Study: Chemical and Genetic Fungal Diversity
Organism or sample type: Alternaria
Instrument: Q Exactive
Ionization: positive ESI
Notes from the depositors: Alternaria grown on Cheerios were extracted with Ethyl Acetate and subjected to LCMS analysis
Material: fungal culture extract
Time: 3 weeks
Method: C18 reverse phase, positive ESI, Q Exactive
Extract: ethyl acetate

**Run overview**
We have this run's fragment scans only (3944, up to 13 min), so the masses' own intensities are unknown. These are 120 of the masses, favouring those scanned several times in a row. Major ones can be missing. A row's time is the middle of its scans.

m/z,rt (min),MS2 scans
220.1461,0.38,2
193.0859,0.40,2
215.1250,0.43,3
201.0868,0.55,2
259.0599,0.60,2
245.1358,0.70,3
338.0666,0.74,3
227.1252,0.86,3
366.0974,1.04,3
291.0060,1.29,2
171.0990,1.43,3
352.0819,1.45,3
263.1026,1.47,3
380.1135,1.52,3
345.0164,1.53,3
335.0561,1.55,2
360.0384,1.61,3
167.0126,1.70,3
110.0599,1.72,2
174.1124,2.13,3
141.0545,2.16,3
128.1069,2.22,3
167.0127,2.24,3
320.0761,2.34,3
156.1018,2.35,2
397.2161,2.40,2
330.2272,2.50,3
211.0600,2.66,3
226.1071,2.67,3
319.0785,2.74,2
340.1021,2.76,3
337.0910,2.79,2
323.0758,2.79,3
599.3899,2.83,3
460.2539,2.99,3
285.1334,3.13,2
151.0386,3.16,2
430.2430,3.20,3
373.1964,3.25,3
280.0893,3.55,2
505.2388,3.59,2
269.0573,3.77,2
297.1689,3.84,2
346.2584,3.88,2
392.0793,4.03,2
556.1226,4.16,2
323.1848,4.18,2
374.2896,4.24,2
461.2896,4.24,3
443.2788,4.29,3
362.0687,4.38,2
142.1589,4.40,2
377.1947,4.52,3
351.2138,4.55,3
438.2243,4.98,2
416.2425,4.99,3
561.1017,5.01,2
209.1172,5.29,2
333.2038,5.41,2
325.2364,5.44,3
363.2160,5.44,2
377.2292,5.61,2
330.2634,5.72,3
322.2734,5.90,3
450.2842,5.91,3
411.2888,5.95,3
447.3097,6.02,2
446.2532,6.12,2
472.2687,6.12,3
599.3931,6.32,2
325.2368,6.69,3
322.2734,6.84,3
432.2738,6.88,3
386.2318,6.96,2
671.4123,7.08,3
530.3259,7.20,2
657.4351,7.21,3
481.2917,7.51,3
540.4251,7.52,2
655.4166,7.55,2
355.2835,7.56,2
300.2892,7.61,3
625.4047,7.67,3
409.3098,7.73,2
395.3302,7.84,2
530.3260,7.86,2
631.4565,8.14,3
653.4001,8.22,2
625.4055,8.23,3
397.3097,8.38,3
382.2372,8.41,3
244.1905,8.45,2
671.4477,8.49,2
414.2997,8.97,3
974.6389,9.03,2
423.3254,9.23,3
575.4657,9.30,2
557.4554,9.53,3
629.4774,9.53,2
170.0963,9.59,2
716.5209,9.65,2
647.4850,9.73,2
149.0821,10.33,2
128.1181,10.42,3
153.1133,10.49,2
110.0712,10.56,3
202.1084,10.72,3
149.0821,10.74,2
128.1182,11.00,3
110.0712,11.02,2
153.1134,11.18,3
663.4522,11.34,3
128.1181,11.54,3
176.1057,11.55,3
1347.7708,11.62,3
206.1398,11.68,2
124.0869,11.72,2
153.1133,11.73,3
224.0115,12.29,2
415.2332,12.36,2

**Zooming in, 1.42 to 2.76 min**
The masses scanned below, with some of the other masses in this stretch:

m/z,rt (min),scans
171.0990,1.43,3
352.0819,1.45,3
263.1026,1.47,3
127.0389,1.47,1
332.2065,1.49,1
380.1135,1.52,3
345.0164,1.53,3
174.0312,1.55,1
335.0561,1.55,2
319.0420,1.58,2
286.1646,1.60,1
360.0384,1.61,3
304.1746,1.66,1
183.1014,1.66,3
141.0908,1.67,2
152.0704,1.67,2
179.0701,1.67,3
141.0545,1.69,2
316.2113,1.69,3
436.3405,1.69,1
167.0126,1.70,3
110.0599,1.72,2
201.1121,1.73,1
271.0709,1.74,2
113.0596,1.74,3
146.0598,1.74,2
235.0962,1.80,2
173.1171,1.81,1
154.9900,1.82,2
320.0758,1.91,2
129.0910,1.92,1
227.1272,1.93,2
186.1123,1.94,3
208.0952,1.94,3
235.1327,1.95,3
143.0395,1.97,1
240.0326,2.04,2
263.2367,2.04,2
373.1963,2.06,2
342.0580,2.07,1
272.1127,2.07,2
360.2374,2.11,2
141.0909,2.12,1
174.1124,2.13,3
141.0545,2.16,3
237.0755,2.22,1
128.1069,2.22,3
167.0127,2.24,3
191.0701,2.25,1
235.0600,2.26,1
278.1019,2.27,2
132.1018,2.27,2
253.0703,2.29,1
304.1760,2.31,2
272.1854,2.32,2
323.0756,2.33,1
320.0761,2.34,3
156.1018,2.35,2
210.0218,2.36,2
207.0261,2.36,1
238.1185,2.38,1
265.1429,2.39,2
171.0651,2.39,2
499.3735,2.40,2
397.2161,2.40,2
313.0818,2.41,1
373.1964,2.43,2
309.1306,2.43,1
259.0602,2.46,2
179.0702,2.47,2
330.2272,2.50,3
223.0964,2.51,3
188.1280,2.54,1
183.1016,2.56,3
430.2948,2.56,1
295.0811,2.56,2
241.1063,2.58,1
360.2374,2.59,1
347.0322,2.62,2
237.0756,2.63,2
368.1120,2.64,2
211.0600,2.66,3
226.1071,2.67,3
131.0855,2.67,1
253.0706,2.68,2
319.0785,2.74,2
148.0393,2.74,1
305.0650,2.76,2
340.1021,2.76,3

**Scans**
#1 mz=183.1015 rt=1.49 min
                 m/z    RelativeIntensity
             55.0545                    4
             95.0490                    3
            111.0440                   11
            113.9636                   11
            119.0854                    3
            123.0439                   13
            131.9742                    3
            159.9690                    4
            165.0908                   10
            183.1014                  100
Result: C10H15O3+; most likely C10H14O3 as [M+H]+. No structure assigned.
Fragment ions:
55.0545: C4H7+
95.0490: C6H7O+ (C4H8O2 lost)
111.0440: C6H7O2+ (C4H8O lost)
119.0854: C9H11+ (CH2O2 + H2O lost)
123.0439: C7H7O2+ (C3H8O lost)
165.0908: C10H13O2+ (H2O lost)
183.1014: precursor

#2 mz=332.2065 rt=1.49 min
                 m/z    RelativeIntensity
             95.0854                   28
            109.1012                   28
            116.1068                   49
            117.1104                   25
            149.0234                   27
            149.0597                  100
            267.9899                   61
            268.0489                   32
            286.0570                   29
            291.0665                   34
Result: Ion formula probably C16H30NO6+. A better scan would help confirm this.
Fragment ions:
95.0854: C7H11+
109.1012: C8H13+
149.0234: C8H5O3+
149.0597: C9H9O2+

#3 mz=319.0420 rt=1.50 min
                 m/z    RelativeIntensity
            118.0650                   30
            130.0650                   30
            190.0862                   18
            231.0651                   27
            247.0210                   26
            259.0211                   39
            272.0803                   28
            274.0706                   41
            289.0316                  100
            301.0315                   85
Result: Reads as metal adduct ion.

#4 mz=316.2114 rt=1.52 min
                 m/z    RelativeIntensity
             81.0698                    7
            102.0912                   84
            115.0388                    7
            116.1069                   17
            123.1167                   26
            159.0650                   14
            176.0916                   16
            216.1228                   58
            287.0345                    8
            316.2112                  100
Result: Tentatively COC(=O)CCC(=O)OCCN1C(C)(C)CC(O)CC1(C)C or a related isomer (C16H29NO5, [M+H]+).
Candidates for C16H29NO5 [M+H]+, with the chance of each:
COC(=O)CCC(=O)OCCN1C(C)(C)CC(O)CC1(C)C, p=16%
C=C(CC(=O)OC)OOCCN1C(C)(C)CC(O)CC1(C)C, p=6%
COC(=O)CCC(=O)OCCN1C(C)(C)CCC(O)C1(C)C, p=5%
COC(=O)CCC(=O)OC1CC(C)(C)N(CCO)C(C)(C)C1 (in silico), p=3%
none of these, p=70%
Fragment ions:
81.0698: C6H9+
102.0912: C5H12NO+
115.0388: C5H7O3+
116.1069: C6H14NO+
123.1167: C9H15+
159.0650: C7H11O4+
176.0916: C7H14NO4+
216.1228: C10H18NO4+
316.2112: precursor

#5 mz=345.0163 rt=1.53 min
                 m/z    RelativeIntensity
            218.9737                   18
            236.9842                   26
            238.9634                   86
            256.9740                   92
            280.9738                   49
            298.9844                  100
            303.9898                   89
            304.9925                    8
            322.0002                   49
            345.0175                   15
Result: Reads as inorganic or metal-containing ion.

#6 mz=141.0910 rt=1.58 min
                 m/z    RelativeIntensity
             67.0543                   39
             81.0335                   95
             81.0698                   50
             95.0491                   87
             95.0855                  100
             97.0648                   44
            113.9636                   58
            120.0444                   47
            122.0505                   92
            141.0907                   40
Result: Losses from the precursor: CH2O2 to 95.0855, C2H6O to 95.0491, C2H4O2 to 81.0698. Fragments with one fitting formula: 97.0648 C6H9O+, 95.0855 C7H11+, 95.0491 C6H7O+, 81.0698 C6H9+, 81.0335 C5H5O+, 67.0543 C5H7+. No confident formula. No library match.

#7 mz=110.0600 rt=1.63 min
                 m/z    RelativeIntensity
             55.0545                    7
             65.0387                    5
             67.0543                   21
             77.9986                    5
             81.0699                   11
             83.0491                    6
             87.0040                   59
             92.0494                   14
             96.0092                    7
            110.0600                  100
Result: The ion is C6H8NO+. Possibly formed in the source.

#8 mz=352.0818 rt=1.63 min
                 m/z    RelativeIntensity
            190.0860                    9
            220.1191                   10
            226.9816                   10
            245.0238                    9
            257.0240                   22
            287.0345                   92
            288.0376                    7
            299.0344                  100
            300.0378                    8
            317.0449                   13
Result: Tentatively CC(=O)Nc1ccc(C(O)C(CO)NC(=O)C(Cl)Cl)cc1 (C13H16Cl2N2O4, [M+NH4]+).
Candidates for C13H16Cl2N2O4 [M+NH4]+, with the chance of each:
CC(=O)Nc1ccc(C(O)C(CO)NC(=O)C(Cl)Cl)cc1, p=67%
CC(=O)Nc1cccc(C(O)C(CO)NC(=O)C(Cl)Cl)c1 (in silico), p=3%
none of these, p=30%
Fragment ions:
190.0860: C11H12NO2+
245.0238: C10H11Cl2N2O+
257.0240: C11H11Cl2N2O+
287.0345: C12H13Cl2N2O2+
299.0344: C13H13Cl2N2O2+ (2 H2O + NH3 lost)
317.0449: C13H15Cl2N2O3+ (H2O + NH3 lost)

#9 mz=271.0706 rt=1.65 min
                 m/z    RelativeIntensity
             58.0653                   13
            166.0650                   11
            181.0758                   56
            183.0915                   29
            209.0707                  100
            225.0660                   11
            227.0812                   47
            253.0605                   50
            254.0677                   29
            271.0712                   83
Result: C14H11N2O4+; most likely C14H10N2O4 as [M+H]+. No structure assigned.
Candidates for C14H10N2O4 [M+H]+, with the chance of each:
5,10-dihydrophenazine-2,7-dicarboxylic acid, O=C(O)c1ccc2c(c1)Nc1ccc(C(=O)O)cc1N2, p=18%
5,5a-dihydrophenazine-1,6-dicarboxylic acid, O=C(O)C1=CC=CC2=Nc3c(cccc3C(=O)O)NC12, p=12%
10H-phenazine-1,5-dicarboxylic acid, O=C(O)c1cccc2c1Nc1ccccc1N2C(=O)O, p=6%
1,10-phenanthroline-1,10-dicarboxylic acid, O=C(O)N1C=CC=c2ccc3c(c21)N(C(=O)O)C=CC=3, p=3%
none of these, p=61%
Fragment ions:
166.0650: C12H8N+
181.0758: C12H9N2+ (C2H2O4 lost)
183.0915: C12H11N2+ (C2O4 lost)
209.0707: C13H9N2O+ (CH2O3 lost)
225.0660: C13H9N2O2+ (CH2O2 lost)
227.0812: C13H11N2O2+ (CO2 lost)
253.0605: C14H9N2O3+ (H2O lost)
254.0677: C14H10N2O3+•
271.0712: precursor

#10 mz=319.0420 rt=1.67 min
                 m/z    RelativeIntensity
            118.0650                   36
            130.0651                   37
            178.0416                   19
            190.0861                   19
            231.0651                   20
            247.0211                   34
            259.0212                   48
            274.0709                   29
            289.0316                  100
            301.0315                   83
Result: Reads as metal adduct ion.

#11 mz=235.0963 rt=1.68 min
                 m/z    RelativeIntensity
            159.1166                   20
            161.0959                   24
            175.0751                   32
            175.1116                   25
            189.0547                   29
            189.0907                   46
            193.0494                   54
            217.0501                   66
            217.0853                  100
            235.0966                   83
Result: C13H15O4+; most likely C13H14O4 as [M+H]+. No structure assigned.
Fragment ions:
161.0959: C11H13O+ (C2H2O3 lost)
175.0751: C11H11O2+ (C2H4O2 lost)
189.0547: C11H9O3+ (C2H6O lost)
189.0907: C12H13O2+ (CH2O2 lost)
193.0494: C10H9O4+ (C3H6 lost)
217.0853: C13H13O3+ (H2O lost)
235.0966: precursor

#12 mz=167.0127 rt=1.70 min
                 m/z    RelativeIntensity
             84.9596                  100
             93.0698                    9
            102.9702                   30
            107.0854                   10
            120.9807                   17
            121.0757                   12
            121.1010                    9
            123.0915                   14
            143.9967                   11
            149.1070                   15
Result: Reads as inorganic or metal-containing ion. A better scan would help confirm this.

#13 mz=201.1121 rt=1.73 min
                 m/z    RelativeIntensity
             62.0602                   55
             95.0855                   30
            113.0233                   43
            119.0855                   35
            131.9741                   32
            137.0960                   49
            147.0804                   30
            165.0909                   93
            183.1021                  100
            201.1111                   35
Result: C10H17O4+; most likely C10H16O4 as [M+H]+. No structure assigned.
Fragment ions:
95.0855: C7H11+
113.0233: C5H5O3+ (C5H12O lost)
119.0855: C9H11+
137.0960: C9H13O+ (CH2O2 + H2O lost)
147.0804: C10H11O+ (3 H2O lost)
165.0909: C10H13O2+ (2 H2O lost)
183.1021: C10H15O3+ (H2O lost)
201.1111: precursor

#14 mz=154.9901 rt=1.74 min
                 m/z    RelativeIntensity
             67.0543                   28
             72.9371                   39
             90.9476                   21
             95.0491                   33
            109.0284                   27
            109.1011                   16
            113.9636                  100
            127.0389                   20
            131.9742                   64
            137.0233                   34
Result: Reads as iron adduct ion (FeC4H7N2O+).

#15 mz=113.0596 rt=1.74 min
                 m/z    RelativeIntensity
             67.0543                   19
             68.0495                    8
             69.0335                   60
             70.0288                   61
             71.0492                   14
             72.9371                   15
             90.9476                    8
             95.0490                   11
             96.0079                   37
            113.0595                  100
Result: The ion is C6H9O2+.

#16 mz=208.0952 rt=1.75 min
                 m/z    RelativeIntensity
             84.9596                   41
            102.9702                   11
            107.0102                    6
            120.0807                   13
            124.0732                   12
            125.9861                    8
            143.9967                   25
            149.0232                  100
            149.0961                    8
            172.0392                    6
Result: Fragments with one fitting formula: 149.0961 C10H13O+, 120.0807 C8H10N+. No confident formula. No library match.

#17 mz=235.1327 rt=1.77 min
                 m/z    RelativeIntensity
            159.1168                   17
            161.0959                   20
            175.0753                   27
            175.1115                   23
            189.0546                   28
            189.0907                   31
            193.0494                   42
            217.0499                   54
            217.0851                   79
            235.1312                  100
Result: Losses from the precursor: C2H6O to 189.0907, C2H4O2 to 175.1115. Fragments with one fitting formula: 159.1168 C12H15+. No confident formula. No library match.

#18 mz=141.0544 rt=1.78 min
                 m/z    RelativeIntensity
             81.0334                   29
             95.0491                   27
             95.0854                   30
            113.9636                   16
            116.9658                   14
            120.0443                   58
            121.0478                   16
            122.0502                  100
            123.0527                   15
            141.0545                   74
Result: Ion formula probably C7H9O3+. Much of the strong signal is not assigned to this ion.

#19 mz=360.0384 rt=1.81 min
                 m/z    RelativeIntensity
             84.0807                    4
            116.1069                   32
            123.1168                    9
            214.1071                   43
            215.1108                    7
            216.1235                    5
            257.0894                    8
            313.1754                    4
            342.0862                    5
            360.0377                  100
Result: Fragments with one fitting formula: 123.1168 C9H15+, 116.1069 C6H14NO+, 84.0807 C5H10N+. No confident formula. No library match.

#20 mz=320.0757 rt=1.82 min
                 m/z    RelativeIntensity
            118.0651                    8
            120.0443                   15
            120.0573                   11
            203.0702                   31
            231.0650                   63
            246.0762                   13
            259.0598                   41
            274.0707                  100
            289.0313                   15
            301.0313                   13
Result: C15H14NO7+; most likely C15H13NO7 as [M+H]+. No structure assigned.
Fragment ions:
118.0651: C8H8N+
120.0443: C7H6NO+
120.0573: C8H8O+•
203.0702: C12H11O3+
231.0650: C13H11O4+ (C2H3NO3 lost)
246.0762: C13H12NO4+ (C2H2O3 lost)
259.0598: C14H11O5+ (CH3NO2 lost)
274.0707: C14H12NO5+ (CH2O2 lost)

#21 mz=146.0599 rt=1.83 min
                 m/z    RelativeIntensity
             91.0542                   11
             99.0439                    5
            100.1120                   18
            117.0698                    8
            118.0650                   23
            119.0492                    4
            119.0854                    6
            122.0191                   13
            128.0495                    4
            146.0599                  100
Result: Ion formula probably C9H8NO+.

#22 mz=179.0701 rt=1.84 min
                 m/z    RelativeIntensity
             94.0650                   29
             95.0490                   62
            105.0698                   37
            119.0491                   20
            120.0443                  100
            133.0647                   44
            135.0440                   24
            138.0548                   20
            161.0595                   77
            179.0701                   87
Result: C10H11O3+; most likely C10H10O3 as [M+H]+. No structure assigned.
Fragment ions:
95.0490: C6H7O+ (C4H4O2 lost)
105.0698: C8H9+ (C2H2O3 lost)
119.0491: C8H7O+ (C2H4O2 lost)
133.0647: C9H9O+ (CH2O2 lost)
135.0440: C8H7O2+ (C2H4O lost)
161.0595: C10H9O2+ (H2O lost)
179.0701: precursor

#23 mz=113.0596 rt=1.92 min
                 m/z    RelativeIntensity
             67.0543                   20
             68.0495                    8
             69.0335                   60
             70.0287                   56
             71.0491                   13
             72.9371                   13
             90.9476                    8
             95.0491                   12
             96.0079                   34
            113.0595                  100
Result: The ion is C6H9O2+.

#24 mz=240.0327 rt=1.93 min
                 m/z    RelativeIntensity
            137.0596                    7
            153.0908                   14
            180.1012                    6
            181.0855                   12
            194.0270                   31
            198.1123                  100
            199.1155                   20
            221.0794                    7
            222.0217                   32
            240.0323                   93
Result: Losses from the precursor: H2O to 222.0217, CH2O2 to 194.0270. Fragments with one fitting formula: 137.0596 C8H9O2+. No confident formula. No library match.

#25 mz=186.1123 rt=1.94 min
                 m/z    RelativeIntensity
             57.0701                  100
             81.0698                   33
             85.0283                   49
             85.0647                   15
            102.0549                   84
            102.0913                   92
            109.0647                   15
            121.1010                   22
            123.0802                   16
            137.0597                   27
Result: C9H16NO3+; most likely C9H15NO3 as [M+H]+. No structure assigned.
Candidates for C9H15NO3 [M+H]+, with the chance of each:
CC(=O)CC(=O)NC(=O)CC(C)C (in silico), p=7%
2-methyl-N-(3-oxobutanoyl)butanamide, CCC(C)C(=O)NC(=O)CC(C)=O, p=6%
N-(3-oxobutanoyl)pentanamide, CCCCC(=O)NC(=O)CC(C)=O, p=4%
none of these, p=83%
Fragment ions:
57.0701: C4H9+
81.0698: C6H9+
85.0283: C4H5O2+
85.0647: C5H9O+
102.0549: C4H8NO2+ (C5H8O lost)
102.0913: C5H12NO+ (C4H4O2 lost)
109.0647: C7H9O+ (C2H7NO2 lost)
123.0802: C8H11O+ (CH5NO2 lost)
137.0597: C8H9O2+

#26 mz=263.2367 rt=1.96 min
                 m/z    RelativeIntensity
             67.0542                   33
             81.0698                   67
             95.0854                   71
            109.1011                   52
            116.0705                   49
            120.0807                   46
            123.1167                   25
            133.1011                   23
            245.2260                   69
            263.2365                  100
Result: Losses from the precursor: H2O to 245.2260. Fragments with one fitting formula: 133.1011 C10H13+, 123.1167 C9H15+, 109.1011 C8H13+, 95.0854 C7H11+, 81.0698 C6H9+, 67.0542 C5H7+. No confident formula. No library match.

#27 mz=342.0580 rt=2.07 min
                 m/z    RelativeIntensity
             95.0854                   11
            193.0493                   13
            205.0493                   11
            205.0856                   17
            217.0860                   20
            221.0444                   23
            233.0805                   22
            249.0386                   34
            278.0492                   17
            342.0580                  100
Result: C15H13NNaO7+; most likely C15H13NO7 as [M+Na]+. No structure assigned. This ion alone may not settle the call.
Fragment ions:
193.0493: C10H9O4+
205.0493: C11H9O4+
205.0856: C12H13O3+
217.0860: C13H13O3+
221.0444: C11H9O5+
233.0805: C13H13O4+
249.0386: C12H9O6+ (C3H4NNaO lost)
342.0580: precursor

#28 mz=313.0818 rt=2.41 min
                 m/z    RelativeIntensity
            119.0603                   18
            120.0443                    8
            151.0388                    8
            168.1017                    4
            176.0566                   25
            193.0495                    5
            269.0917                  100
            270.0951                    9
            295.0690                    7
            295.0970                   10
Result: C16H13N2O5+; most likely C16H12N2O5 as [M+H]+. No structure assigned.
Fragment ions:
119.0603: C7H7N2+
120.0443: C7H6NO+
151.0388: C8H7O3+
193.0495: C10H9O4+
269.0917: C15H13N2O3+ (CO2 lost)

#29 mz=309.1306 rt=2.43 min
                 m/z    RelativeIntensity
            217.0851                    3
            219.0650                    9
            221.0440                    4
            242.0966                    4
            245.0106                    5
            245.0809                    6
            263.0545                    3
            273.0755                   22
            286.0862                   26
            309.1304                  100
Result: The ion is C14H22NaO6+. A better scan would help confirm this.

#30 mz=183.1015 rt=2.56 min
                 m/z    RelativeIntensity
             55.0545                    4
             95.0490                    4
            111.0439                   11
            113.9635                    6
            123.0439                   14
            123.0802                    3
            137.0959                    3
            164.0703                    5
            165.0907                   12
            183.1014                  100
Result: The ion is C10H15O3+.
Fragment ions:
55.0545: C4H7+
95.0490: C6H7O+ (C4H8O2 lost)
111.0439: C6H7O2+ (C4H8O lost)
123.0439: C7H7O2+ (C3H8O lost)
123.0802: C8H11O+ (C2H4O2 lost)
137.0959: C9H13O+ (CH2O2 lost)
165.0907: C10H13O2+ (H2O lost)
183.1014: precursor

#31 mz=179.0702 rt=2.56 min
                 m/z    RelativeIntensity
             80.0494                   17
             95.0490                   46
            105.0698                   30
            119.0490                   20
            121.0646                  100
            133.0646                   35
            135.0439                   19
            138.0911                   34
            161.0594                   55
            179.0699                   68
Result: The ion is C10H11O3+.
Fragment ions:
95.0490: C6H7O+ (C4H4O2 lost)
105.0698: C8H9+ (C2H2O3 lost)
119.0490: C8H7O+ (C2H4O2 lost)
121.0646: C8H9O+ (C2H2O2 lost)
133.0646: C9H9O+ (CH2O2 lost)
135.0439: C8H7O2+ (C2H4O lost)
161.0594: C10H9O2+ (H2O lost)
179.0699: precursor

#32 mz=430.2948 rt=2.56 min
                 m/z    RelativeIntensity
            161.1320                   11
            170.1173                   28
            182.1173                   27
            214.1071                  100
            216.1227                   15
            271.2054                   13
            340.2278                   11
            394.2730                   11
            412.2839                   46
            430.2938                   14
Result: [M+H]+ of C26H39NO4; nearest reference CCC(C)c1c(O)c(C(=O)C2C3C(C)CC(C)CC3C=CC2C2(C)OC2C)c(O)n1C, or a close isomer.
Fragment ions:
161.1320: C12H17+
170.1173: C9H16NO2+
182.1173: C10H16NO2+
214.1071: C10H16NO4+
340.2278: C22H30NO2+ (C4H10O2 lost)
394.2730: C26H36NO2+ (2 H2O lost)
412.2839: C26H38NO3+ (H2O lost)
430.2938: precursor

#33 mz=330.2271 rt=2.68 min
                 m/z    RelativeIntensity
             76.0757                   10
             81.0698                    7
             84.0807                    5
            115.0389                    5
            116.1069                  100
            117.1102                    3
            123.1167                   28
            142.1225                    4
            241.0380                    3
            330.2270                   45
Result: C17H32NO5+; most likely C17H31NO5 as [M+H]+. No structure assigned.
Candidates for C17H31NO5 [M+H]+, with the chance of each:
COCCN1C(C)(C)CC(OC(=O)CCCC(=O)O)CC1(C)C (in silico), p=9%
COCCN1C(C)(C)CC(OC(=O)CCC(=O)OC)CC1(C)C (in silico), p=6%
none of these, p=85%
Fragment ions:
76.0757: C3H10NO+
81.0698: C6H9+
84.0807: C5H10N+
115.0389: C5H7O3+
116.1069: C6H14NO+
123.1167: C9H15+
142.1225: C8H16NO+
330.2270: precursor

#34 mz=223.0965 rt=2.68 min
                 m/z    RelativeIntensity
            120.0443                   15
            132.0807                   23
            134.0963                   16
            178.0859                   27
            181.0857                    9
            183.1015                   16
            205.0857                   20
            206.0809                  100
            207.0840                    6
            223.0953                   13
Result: The ion is C12H15O4+. A better scan would help confirm this. Much of the strong signal is not assigned to this ion.

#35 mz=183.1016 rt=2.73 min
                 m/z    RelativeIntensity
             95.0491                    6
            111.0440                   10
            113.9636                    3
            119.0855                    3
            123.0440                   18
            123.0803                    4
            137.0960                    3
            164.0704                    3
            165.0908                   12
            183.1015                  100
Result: The ion is C10H15O3+.
Fragment ions:
95.0491: C6H7O+ (C4H8O2 lost)
111.0440: C6H7O2+ (C4H8O lost)
119.0855: C9H11+ (CH2O2 + H2O lost)
123.0440: C7H7O2+ (C3H8O lost)
123.0803: C8H11O+ (C2H4O2 lost)
137.0960: C9H13O+ (CH2O2 lost)
165.0908: C10H13O2+ (H2O lost)
183.1015: precursor

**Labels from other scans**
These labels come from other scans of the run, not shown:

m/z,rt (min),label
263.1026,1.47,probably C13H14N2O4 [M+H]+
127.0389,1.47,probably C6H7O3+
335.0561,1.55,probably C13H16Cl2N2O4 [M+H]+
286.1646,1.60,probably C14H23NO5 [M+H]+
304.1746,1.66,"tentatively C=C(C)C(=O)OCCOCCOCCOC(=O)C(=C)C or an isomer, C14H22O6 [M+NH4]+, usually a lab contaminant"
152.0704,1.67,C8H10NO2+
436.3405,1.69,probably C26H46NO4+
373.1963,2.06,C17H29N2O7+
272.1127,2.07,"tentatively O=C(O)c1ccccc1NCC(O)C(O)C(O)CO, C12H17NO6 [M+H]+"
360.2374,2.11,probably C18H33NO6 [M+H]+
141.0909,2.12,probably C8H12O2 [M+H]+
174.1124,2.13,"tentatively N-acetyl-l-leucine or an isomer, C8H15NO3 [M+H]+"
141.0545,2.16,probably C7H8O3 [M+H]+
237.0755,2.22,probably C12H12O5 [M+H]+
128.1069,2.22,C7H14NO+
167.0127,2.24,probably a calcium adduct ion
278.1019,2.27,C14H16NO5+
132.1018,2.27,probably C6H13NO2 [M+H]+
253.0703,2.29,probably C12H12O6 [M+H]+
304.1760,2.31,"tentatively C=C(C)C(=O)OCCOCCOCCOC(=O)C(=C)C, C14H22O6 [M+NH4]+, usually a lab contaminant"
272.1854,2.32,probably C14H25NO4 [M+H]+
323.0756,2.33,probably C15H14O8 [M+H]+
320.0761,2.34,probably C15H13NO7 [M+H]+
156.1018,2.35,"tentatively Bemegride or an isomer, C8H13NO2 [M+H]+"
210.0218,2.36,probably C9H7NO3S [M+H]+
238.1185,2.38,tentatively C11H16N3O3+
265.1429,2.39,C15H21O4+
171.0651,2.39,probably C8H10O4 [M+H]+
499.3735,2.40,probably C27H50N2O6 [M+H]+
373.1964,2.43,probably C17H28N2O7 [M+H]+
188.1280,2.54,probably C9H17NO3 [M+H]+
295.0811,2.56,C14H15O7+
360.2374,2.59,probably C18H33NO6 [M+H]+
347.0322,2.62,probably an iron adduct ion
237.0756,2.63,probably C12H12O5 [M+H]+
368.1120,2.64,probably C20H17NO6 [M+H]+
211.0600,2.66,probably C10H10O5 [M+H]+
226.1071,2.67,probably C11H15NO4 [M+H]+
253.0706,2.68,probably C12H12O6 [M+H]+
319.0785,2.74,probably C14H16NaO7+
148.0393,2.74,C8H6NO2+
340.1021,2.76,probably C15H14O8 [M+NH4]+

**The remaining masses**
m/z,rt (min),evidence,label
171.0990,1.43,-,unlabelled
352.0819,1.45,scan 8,"tentatively CC(=O)Nc1ccc(C(O)C(CO)NC(=O)C(Cl)Cl)cc1, C13H16Cl2N2O4 [M+NH4]+"
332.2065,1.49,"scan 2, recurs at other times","tentatively C16H30NO6+ (perhaps background, or a peak's tail)"
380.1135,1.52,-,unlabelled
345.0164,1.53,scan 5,probably an inorganic or metal-containing ion
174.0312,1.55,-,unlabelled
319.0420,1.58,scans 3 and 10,probably a metal adduct ion
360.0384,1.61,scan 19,unlabelled
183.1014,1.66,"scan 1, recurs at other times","probably C10H14O3 [M+H]+ (perhaps background, or a peak's tail)"
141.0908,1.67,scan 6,unlabelled
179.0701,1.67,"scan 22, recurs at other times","probably C10H10O3 [M+H]+ (perhaps background, or a peak's tail)"
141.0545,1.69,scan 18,tentatively C7H9O3+ (the spectrum may be mixed)
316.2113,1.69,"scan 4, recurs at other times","tentatively COC(=O)CCC(=O)OCCN1C(C)(C)CC(O)CC1(C)C or an isomer, C16H29NO5 [M+H]+, usually a lab contaminant (perhaps background, or a peak's tail)"
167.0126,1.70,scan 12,probably an inorganic or metal-containing ion
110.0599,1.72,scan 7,probably C6H8NO+
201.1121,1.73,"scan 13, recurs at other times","probably C10H16O4 [M+H]+ (perhaps background, or a peak's tail)"
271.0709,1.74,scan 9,probably C14H10N2O4 [M+H]+
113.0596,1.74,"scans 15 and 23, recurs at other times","probably C6H9O2+ (perhaps background, or a peak's tail)"
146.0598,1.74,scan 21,tentatively C9H8NO+
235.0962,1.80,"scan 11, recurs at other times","probably C13H14O4 [M+H]+ (perhaps background, or a peak's tail)"
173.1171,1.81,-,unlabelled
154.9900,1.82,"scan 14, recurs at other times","probably an iron adduct ion (perhaps background, or a peak's tail)"
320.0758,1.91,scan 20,probably C15H13NO7 [M+H]+
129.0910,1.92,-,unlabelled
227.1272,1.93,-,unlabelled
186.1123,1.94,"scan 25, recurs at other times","probably C9H15NO3 [M+H]+ (perhaps background, or a peak's tail)"
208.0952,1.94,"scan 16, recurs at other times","unlabelled (perhaps background, or a peak's tail)"
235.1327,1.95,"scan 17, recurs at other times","unlabelled (perhaps background, or a peak's tail)"
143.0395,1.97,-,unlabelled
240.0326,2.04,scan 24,unlabelled
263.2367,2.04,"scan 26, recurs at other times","unlabelled (perhaps background, or a peak's tail)"
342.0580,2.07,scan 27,probably C15H13NO7 [M+Na]+
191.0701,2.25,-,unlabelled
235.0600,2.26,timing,probably [M+H-H2O]+ of the molecule that gives 253.0703 (C12H12O6)
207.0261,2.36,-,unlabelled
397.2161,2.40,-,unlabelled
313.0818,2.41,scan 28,probably C16H12N2O5 [M+H]+
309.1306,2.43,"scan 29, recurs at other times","probably C14H22NaO6+ (perhaps background, or a peak's tail)"
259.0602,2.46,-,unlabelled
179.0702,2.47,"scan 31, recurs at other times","C10H11O3+ (perhaps background, or a peak's tail)"
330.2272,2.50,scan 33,probably C17H31NO5 [M+H]+
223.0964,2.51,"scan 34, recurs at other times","probably C12H15O4+ (the spectrum may be mixed) (perhaps background, or a peak's tail)"
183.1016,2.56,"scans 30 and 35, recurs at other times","C10H15O3+ (perhaps background, or a peak's tail)"
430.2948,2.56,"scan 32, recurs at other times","tentatively CCC(C)c1c(O)c(C(=O)C2C3C(C)CC(C)CC3C=CC2C2(C)OC2C)c(O)n1C or an isomer, C26H39NO4 [M+H]+ (perhaps background, or a peak's tail)"
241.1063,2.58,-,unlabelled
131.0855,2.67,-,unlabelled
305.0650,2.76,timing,probably [M+H-H2O]+ of the molecule that gives 340.1021 (C15H14O8)

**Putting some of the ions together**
- At 2.29 min, 2 masses probably come from one molecule, C12H12O6: 253.0703 [M+H]+ and 235.0600 [M+H-H2O]+.
- At 2.76 min, 2 masses probably come from one molecule, C15H14O8: 340.1021 [M+NH4]+ and 305.0650 [M+H-H2O]+.